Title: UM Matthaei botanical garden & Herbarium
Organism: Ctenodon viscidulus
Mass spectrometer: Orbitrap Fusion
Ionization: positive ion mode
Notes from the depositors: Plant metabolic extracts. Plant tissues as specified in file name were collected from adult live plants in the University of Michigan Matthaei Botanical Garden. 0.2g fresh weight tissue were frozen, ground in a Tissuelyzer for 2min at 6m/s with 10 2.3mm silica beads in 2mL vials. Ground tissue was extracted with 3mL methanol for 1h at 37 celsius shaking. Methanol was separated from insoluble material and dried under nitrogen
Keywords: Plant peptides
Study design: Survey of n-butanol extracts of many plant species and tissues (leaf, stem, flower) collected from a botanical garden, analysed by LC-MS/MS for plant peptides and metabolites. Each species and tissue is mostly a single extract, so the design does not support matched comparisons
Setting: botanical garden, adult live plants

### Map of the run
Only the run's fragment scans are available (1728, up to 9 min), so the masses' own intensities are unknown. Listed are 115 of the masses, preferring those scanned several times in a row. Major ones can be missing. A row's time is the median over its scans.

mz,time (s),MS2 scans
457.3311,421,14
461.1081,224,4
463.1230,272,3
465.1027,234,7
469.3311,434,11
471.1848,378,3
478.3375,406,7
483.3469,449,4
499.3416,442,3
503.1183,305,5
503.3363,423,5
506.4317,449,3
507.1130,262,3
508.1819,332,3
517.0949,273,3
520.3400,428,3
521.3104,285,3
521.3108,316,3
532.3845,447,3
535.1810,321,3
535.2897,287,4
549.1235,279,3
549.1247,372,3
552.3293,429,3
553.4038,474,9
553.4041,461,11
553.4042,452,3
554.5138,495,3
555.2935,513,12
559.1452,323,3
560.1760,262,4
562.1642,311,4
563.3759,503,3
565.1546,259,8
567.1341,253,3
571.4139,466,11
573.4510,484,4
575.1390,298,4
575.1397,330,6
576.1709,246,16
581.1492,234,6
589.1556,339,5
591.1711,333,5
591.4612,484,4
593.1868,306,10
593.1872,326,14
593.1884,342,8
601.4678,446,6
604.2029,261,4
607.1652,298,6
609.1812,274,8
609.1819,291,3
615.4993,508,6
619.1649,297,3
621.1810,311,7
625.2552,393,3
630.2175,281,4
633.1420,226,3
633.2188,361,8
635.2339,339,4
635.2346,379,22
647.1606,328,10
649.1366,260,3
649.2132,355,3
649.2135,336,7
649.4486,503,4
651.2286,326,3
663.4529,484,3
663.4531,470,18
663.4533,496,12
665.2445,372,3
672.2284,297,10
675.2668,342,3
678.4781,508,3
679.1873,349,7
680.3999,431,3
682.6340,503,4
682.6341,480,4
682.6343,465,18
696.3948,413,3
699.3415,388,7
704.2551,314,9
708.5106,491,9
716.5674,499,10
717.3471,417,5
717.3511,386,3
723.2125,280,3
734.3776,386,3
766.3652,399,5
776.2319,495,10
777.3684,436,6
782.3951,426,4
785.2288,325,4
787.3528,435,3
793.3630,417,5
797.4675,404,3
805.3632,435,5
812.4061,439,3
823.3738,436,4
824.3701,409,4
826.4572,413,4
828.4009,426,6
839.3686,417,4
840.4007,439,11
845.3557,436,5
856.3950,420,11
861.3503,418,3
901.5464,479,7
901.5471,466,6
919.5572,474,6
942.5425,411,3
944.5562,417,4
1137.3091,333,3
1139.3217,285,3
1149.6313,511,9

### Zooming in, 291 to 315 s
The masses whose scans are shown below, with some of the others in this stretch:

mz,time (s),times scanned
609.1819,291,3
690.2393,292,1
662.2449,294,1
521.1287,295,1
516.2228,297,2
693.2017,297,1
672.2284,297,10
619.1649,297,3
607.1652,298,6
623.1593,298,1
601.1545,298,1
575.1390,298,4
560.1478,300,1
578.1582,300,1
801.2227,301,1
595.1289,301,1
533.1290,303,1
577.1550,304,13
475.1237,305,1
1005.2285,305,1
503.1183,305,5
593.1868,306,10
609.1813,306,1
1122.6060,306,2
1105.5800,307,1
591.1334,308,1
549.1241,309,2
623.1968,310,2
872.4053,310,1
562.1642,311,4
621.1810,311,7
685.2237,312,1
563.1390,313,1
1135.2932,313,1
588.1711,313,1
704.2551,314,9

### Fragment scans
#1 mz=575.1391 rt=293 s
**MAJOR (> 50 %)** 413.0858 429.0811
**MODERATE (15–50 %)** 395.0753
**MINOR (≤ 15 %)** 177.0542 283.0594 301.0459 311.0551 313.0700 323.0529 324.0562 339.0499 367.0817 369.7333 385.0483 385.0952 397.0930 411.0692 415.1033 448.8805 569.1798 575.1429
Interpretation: Best ion formula, uncertain: C27H27O14+.
Annotated peaks:
m/z 283.0594 C16H11O5+
m/z 311.0551 C17H11O6+
m/z 395.0753 C21H15O8+ loss of C6H12O6
m/z 413.0858 C21H17O9+ loss of C6H10O5
m/z 415.1033 C21H19O9+ loss of C6H8O5
m/z 429.0811 C21H17O10+ loss of C6H10O4
m/z 575.1429 precursor

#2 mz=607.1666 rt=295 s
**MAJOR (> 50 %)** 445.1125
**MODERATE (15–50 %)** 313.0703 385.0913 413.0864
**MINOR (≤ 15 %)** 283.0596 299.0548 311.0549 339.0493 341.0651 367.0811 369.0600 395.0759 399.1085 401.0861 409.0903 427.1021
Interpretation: Composition C28H31O15+; not identified further.
Annotated peaks:
m/z 311.0549 C17H11O6+
m/z 313.0703 C17H13O6+
m/z 341.0651 C18H13O7+
m/z 385.0913 C20H17O8+
m/z 413.0864 C21H17O9+ loss of C7H14O6
m/z 427.1021 C22H19O9+ loss of C6H12O6
m/z 445.1125 C22H21O10+ loss of C6H10O5

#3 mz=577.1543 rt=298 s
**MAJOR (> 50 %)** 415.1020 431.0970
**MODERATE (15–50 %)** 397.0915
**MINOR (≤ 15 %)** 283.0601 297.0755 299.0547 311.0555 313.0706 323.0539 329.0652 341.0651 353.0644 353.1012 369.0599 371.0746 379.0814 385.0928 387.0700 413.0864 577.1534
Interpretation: Likely formula C27H28O14 ([M+H]+, ion C27H29O14+). Likely class: Flavonoids.
Annotated peaks:
m/z 297.0755 C17H13O5+
m/z 313.0706 C17H13O6+
m/z 329.0652 C17H13O7+
m/z 341.0651 C18H13O7+
m/z 371.0746 C19H15O8+
m/z 379.0814 C21H15O7+ loss of C6H14O7
m/z 397.0915 C21H17O8+ loss of C6H12O6
m/z 413.0864 C21H17O9+ loss of C6H12O5
m/z 415.1020 C21H19O9+ loss of C6H10O5
m/z 431.0970 C21H19O10+ loss of C6H10O4
m/z 577.1534 precursor

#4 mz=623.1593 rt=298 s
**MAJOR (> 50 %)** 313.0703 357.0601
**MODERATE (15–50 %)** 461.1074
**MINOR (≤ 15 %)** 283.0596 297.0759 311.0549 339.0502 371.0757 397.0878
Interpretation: Best ion formula, uncertain: C28H31O16+.
Annotated peaks:
m/z 311.0549 C17H11O6+
m/z 313.0703 C17H13O6+
m/z 339.0502 C18H11O7+
m/z 357.0601 C18H13O8+
m/z 371.0757 C19H15O8+
m/z 461.1074 C22H21O11+ loss of C6H10O5

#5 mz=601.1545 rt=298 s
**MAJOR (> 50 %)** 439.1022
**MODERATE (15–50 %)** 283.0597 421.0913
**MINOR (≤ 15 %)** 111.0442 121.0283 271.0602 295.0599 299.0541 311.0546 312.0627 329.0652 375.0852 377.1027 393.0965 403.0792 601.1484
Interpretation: Likely formula C27H30O14 ([M+Na]+, ion C27H30NaO14+). Another ion of the same compound would help confirm this.
Annotated peaks:
m/z 283.0597 C16H11O5+
m/z 311.0546 C17H11O6+
m/z 312.0627 C17H12O6+•
m/z 421.0913 C21H18NaO8+ loss of C6H12O6
m/z 601.1484 precursor

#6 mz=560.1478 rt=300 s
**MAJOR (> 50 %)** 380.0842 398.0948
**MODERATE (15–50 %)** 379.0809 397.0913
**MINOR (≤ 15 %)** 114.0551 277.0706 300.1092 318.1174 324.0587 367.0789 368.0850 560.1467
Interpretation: Neutral losses: C6H10O5 to 398.0948, C6H12O6 to 380.0842.

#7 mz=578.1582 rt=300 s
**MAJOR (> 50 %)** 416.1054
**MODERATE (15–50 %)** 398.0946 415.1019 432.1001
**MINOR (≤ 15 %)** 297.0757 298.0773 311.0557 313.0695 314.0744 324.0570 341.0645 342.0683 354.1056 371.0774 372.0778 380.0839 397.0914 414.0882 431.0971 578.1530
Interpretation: Composition C27H29O14+; not identified further. What was isolated is the M+1 isotope of that ion.

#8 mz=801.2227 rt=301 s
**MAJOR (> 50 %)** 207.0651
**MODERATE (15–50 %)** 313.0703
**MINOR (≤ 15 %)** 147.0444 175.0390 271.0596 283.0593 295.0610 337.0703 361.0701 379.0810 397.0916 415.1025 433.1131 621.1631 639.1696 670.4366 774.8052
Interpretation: [M+H]+ of C38H40O19; a weak lead is 6'''-O-Sinapoylsaponarin, COc1cc(C=CC(=O)OCC2OC(Oc3cc4oc(-c5ccc(O)cc5)cc(=O)c4c(O)c3C3OC(CO)C(O)C(O)C3O)C(O)C(O)C2O)cc(OC)c1O or something close to it. Likely class: Flavonoids.
Ranked candidates for C38H40O19 [M+H]+:
6'''-O-Sinapoylsaponarin, COc1cc(C=CC(=O)OCC2OC(Oc3cc4oc(-c5ccc(O)cc5)cc(=O)c4c(O)c3C3OC(CO)C(O)C(O)C3O)C(O)C(O)C2O)cc(OC)c1O: 0.10
2''-O-(6-sinapoylglucosyl)isovitexin, COc1cc(C=CC(=O)OCC2OC(OC3C(c4c(O)cc5oc(-c6ccc(O)cc6)cc(=O)c5c4O)OC(CO)C(O)C3O)C(O)C(O)C2O)cc(OC)c1O: 0.07
not listed: 0.83
Annotated peaks:
m/z 175.0390 C10H7O3+
m/z 207.0651 C11H11O4+
m/z 313.0703 C17H13O6+
m/z 433.1131 C21H21O10+
m/z 639.1696 C32H31O14+ loss of C6H10O5

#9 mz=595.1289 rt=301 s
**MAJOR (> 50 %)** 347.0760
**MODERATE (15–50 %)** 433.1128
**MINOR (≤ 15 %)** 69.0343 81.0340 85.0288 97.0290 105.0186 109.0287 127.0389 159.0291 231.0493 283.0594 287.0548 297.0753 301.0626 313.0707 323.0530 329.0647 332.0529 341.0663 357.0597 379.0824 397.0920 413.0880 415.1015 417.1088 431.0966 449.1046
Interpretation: Likely formula C26H26O16 ([M+H]+, ion C26H27O16+). Likely class: Flavonoids.
Annotated peaks:
m/z 127.0389 C6H7O3+
m/z 159.0291 C6H7O5+
m/z 297.0753 C17H13O5+
m/z 313.0707 C17H13O6+
m/z 347.0760 C17H15O8+
m/z 397.0920 C21H17O8+ loss of C5H10O8
m/z 415.1015 C21H19O9+ loss of C5H8O7
m/z 431.0966 C21H19O10+ loss of C5H8O6
m/z 433.1128 C21H21O10+ loss of C5H6O6

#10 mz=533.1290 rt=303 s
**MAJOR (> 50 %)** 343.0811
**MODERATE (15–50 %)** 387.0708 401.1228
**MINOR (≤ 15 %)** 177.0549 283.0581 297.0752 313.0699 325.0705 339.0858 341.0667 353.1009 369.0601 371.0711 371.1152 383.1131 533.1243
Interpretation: Best ion formula, uncertain: C25H25O13+.
Annotated peaks:
m/z 297.0752 C17H13O5+
m/z 343.0811 C18H15O7+ loss of C7H10O6
m/z 383.1131 C21H19O7+ loss of C4H6O6
m/z 387.0708 C19H15O9+ loss of C6H10O4
m/z 401.1228 C21H21O8+ loss of C4H4O5
m/z 533.1243 precursor

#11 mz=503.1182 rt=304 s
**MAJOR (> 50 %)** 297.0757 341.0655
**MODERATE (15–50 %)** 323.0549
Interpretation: Composition C24H23O12+; not identified further.
Annotated peaks:
m/z 297.0757 C17H13O5+
m/z 323.0549 C18H11O6+ loss of C6H12O6
m/z 341.0655 C18H13O7+ loss of C6H10O5

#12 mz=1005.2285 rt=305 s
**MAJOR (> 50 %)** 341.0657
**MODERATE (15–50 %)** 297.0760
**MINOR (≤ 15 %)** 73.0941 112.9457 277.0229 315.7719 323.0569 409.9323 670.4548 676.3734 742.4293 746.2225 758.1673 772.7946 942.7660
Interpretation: Best ion formula, uncertain: C48H45O24+.
Annotated peaks:
m/z 297.0760 C17H13O5+
m/z 323.0569 C18H11O6+
m/z 341.0657 C18H13O7+

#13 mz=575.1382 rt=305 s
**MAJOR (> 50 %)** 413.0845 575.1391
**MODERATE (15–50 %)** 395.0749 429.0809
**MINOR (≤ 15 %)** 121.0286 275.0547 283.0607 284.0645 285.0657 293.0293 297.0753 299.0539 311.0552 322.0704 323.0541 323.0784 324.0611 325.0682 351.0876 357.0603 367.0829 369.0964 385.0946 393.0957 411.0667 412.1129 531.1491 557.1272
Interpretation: Best ion formula, uncertain: C27H27O14+.

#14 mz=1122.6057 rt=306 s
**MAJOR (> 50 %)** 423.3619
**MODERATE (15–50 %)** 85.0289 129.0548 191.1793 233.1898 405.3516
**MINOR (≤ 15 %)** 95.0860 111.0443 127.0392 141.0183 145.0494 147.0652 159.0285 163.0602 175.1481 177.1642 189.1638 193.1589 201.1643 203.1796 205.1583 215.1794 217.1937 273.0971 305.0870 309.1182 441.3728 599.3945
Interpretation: Likely formula C54H88O23 ([M+NH4]+, ion C54H92NO23+).
Ranked candidates for C54H88O23 [M+NH4]+:
Primulic acid, CC1OC(OC2C(OC3CCC4(C)C(CCC5(C)C4CC=C4C6CC(C)(C)CCC6(CO)C(O)CC45C)C3(C)C)OC(C(=O)O)C(OC3OC(COC4OC(CO)C(O)C(O)C4O)C(O)C(O)C3O)C2O)C(O)C(O)C1O: 0.07
CC1OC(OC2C(OC3OC(CO)C(O)C(O)C3OC3OC(CO)C(O)C(O)C3O)OC(C(=O)OC3CCC4(C)C(CCC5(C)C4CC=C4C6CC(C)(C)CCC6(CO)C(O)CC45C)C3(C)C)C(O)C2O)C(O)C(O)C1O: 0.05
not listed: 0.88
Annotated peaks:
m/z 85.0289 C4H5O2+
m/z 95.0860 C7H11+
m/z 111.0443 C6H7O2+
m/z 127.0392 C6H7O3+
m/z 129.0548 C6H9O3+
m/z 141.0183 C6H5O4+
m/z 145.0494 C6H9O4+
m/z 147.0652 C6H11O4+
m/z 159.0285 C6H7O5+
m/z 163.0602 C6H11O5+
m/z 175.1481 C13H19+
m/z 177.1642 C13H21+
m/z 189.1638 C14H21+
m/z 191.1793 C14H23+
m/z 193.1589 C13H21O+
m/z 201.1643 C15H21+
m/z 203.1796 C15H23+
m/z 205.1583 C14H21O+
m/z 215.1794 C16H23+
m/z 233.1898 C16H25O+
m/z 273.0971 C12H17O7+
m/z 305.0870 C12H17O9+
m/z 309.1182 C12H21O9+
m/z 405.3516 C30H45+
m/z 423.3619 C30H47O+
m/z 441.3728 C30H49O2+

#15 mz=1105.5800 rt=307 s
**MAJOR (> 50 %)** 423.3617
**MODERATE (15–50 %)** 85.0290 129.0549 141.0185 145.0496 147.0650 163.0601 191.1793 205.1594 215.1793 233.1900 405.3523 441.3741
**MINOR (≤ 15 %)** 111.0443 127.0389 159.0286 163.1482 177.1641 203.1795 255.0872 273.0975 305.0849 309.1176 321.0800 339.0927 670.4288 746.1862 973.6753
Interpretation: Appears at about the same time as scan 14, and the two masses fit one molecule, C54H88O23, as [M+NH4]+ there and [M+H]+ here. So this ion is probably C54H89O23+.
Ranked candidates for C54H88O23 [M+H]+:
Primulic acid, CC1OC(OC2C(OC3CCC4(C)C(CCC5(C)C4CC=C4C6CC(C)(C)CCC6(CO)C(O)CC45C)C3(C)C)OC(C(=O)O)C(OC3OC(COC4OC(CO)C(O)C(O)C4O)C(O)C(O)C3O)C2O)C(O)C(O)C1O: 0.26
CC1OC(OC2C(OC3OC(CO)C(O)C(O)C3OC3OC(CO)C(O)C(O)C3O)OC(C(=O)OC3CCC4(C)C(CCC5(C)C4CC=C4C6CC(C)(C)CCC6(CO)C(O)CC45C)C3(C)C)C(O)C2O)C(O)C(O)C1O: 0.06
not listed: 0.68
Annotated peaks:
m/z 85.0290 C4H5O2+
m/z 111.0443 C6H7O2+
m/z 127.0389 C6H7O3+
m/z 129.0549 C6H9O3+
m/z 141.0185 C6H5O4+
m/z 145.0496 C6H9O4+
m/z 147.0650 C6H11O4+
m/z 159.0286 C6H7O5+
m/z 163.0601 C6H11O5+
m/z 163.1482 C12H19+
m/z 177.1641 C13H21+
m/z 191.1793 C14H23+
m/z 203.1795 C15H23+
m/z 205.1594 C14H21O+
m/z 215.1793 C16H23+
m/z 233.1900 C16H25O+
m/z 255.0872 C12H15O6+
m/z 273.0975 C12H17O7+
m/z 309.1176 C12H21O9+
m/z 339.0927 C12H19O11+
m/z 405.3523 C30H45+
m/z 423.3617 C30H47O+
m/z 441.3741 C30H49O2+

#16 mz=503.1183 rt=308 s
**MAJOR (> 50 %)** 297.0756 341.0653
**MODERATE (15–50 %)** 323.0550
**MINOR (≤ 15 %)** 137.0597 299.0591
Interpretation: Composition C24H23O12+; not identified further.
Annotated peaks:
m/z 297.0756 C17H13O5+
m/z 323.0550 C18H11O6+ loss of C6H12O6
m/z 341.0653 C18H13O7+ loss of C6H10O5

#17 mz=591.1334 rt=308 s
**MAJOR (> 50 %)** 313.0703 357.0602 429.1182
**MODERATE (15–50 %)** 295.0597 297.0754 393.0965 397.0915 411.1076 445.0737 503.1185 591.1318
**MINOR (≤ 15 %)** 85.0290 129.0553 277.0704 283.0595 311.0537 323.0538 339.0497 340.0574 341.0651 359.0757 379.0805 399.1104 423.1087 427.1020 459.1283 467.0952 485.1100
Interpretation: Best ion formula, uncertain: C27H27O15+.
Annotated peaks:
m/z 85.0290 C4H5O2+
m/z 295.0597 C17H11O5+
m/z 297.0754 C17H13O5+
m/z 311.0537 C17H11O6+
m/z 313.0703 C17H13O6+
m/z 339.0497 C18H11O7+
m/z 341.0651 C18H13O7+
m/z 357.0602 C18H13O8+
m/z 359.0757 C18H15O8+
m/z 379.0805 C21H15O7+
m/z 393.0965 C22H17O7+ loss of C5H10O8
m/z 397.0915 C21H17O8+ loss of C6H10O7
m/z 411.1076 C22H19O8+ loss of C5H8O7
m/z 423.1087 C23H19O8+ loss of C4H8O7
m/z 429.1182 C22H21O9+ loss of C5H6O6
m/z 459.1283 C23H23O10+ loss of C4H4O5
m/z 485.1100 C24H21O11+ loss of C3H6O4
m/z 503.1185 C24H23O12+ loss of C3H4O3
m/z 591.1318 precursor

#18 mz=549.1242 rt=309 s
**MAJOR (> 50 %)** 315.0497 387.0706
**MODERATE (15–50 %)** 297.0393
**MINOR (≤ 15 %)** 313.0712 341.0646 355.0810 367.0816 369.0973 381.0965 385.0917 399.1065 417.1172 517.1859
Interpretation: Likely formula C25H24O14 ([M+H]+, ion C25H25O14+).
Annotated peaks:
m/z 297.0393 C16H9O6+
m/z 315.0497 C16H11O7+
m/z 387.0706 C19H15O9+ loss of C6H10O5
m/z 417.1172 C21H21O9+ loss of C4H4O5

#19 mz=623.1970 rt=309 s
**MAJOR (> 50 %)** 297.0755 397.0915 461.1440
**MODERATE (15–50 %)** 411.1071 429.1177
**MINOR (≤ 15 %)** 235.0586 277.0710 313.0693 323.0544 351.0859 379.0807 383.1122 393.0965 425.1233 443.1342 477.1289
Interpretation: Likely formula C29H34O15 ([M+H]+, ion C29H35O15+).
Annotated peaks:
m/z 297.0755 C17H13O5+
m/z 323.0544 C18H11O6+
m/z 397.0915 C21H17O8+
m/z 411.1071 C22H19O8+
m/z 429.1177 C22H21O9+ loss of C7H14O6
m/z 443.1342 C23H23O9+ loss of C6H12O6
m/z 461.1440 C23H25O10+ loss of C6H10O5

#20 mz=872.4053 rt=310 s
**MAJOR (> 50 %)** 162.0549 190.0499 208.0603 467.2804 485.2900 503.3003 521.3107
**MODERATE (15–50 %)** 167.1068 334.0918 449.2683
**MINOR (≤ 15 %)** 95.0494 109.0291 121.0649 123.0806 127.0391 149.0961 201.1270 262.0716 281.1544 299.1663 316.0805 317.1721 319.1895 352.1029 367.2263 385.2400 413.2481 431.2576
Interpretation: Fragments with one fitting formula: 127.0391 C6H7O3+, 123.0806 C8H11O+, 109.0291 C6H5O2+.

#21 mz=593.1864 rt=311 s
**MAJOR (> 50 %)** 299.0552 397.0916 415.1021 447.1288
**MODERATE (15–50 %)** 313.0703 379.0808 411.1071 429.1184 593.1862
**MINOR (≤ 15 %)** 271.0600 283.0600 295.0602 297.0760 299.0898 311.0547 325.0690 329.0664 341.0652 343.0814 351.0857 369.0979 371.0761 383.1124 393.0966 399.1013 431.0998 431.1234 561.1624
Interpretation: Likely formula C28H32O14 ([M+H]+, ion C28H33O14+).
Annotated peaks:
m/z 271.0600 C15H11O5+
m/z 283.0600 C16H11O5+
m/z 297.0760 C17H13O5+
m/z 299.0552 C16H11O6+
m/z 311.0547 C17H11O6+
m/z 313.0703 C17H13O6+
m/z 329.0664 C17H13O7+
m/z 341.0652 C18H13O7+
m/z 351.0857 C20H15O6+
m/z 369.0979 C20H17O7+
m/z 371.0761 C19H15O8+
m/z 383.1124 C21H19O7+
m/z 397.0916 C21H17O8+ loss of C7H16O6
m/z 411.1071 C22H19O8+ loss of C6H14O6
m/z 415.1021 C21H19O9+ loss of C7H14O5
m/z 429.1184 C22H21O9+ loss of C6H12O5
m/z 431.0998 C21H19O10+ loss of C7H14O4
m/z 447.1288 C22H23O10+ loss of C6H10O4
m/z 561.1624 C27H29O13+ loss of CH4O
m/z 593.1862 precursor

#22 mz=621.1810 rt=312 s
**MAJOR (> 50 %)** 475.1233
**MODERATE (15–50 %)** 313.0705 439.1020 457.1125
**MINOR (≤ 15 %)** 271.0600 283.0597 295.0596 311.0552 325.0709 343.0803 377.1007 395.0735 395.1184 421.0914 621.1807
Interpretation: [M+H]+ of C29H32O15; a weak lead is CC(=O)OCC1OC(c2c(O)cc(O)c3c(=O)cc(-c4ccc(O)cc4)oc23)C(O)C(O)C1OC1OC(C)C(O)C(O)C1O or something close to it. Likely class: Flavonoids.
Annotated peaks:
m/z 271.0600 C15H11O5+
m/z 283.0597 C16H11O5+
m/z 313.0705 C17H13O6+
m/z 439.1020 C23H19O9+ loss of C6H14O6
m/z 457.1125 C23H21O10+ loss of C6H12O5
m/z 475.1233 C23H23O11+ loss of C6H10O4
m/z 621.1807 precursor

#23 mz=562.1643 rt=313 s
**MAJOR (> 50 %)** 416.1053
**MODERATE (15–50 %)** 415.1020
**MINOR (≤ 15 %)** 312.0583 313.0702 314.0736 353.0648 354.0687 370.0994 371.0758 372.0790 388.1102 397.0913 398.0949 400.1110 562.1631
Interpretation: Composition C27H29O13+; not identified further. What was isolated is the M+1 isotope of that ion.

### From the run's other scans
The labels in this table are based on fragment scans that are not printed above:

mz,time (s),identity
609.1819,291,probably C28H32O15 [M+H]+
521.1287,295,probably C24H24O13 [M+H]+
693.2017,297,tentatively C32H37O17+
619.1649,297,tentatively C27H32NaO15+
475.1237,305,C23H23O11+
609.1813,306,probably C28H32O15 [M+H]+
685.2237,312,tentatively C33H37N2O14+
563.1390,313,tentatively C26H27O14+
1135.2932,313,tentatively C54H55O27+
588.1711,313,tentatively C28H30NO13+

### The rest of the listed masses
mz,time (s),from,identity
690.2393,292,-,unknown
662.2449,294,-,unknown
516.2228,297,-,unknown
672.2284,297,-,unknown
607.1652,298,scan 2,C28H31O15+
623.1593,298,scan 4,tentatively C28H31O16+
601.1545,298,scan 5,probably C27H30O14 [M+Na]+
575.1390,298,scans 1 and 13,tentatively C27H27O14+
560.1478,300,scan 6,unknown
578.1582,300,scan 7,perhaps an isotope peak of C27H29O14+
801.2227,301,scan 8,"tentatively 6'''-O-Sinapoylsaponarin or an isomer, C38H40O19 [M+H]+"
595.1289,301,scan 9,probably C26H26O16 [M+H]+
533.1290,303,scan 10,tentatively C25H25O13+
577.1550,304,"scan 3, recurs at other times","probably C27H28O14 [M+H]+ (perhaps background, or a peak's tail)"
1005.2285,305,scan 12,tentatively C48H45O24+
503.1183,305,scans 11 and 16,C24H23O12+
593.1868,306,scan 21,probably C28H32O14 [M+H]+
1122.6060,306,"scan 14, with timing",probably [M+NH4]+ of the molecule that gives 1105.5800 (C54H88O23)
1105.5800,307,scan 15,probably C54H88O23 [M+H]+
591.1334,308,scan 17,tentatively C27H27O15+
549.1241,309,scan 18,probably C25H24O14 [M+H]+
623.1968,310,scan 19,probably C29H34O15 [M+H]+
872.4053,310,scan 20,unknown
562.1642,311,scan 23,perhaps an isotope peak of C27H29O13+
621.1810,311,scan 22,"tentatively CC(=O)OCC1OC(c2c(O)cc(O)c3c(=O)cc(-c4ccc(O)cc4)oc23)C(O)C(O)C1OC1OC(C)C(O)C(O)C1O or an isomer, C29H32O15 [M+H]+"
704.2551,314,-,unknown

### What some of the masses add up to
- At 307 s, 2 masses probably come from one molecule, C54H88O23: 1105.5800 [M+H]+ and 1122.6060 [M+NH4]+.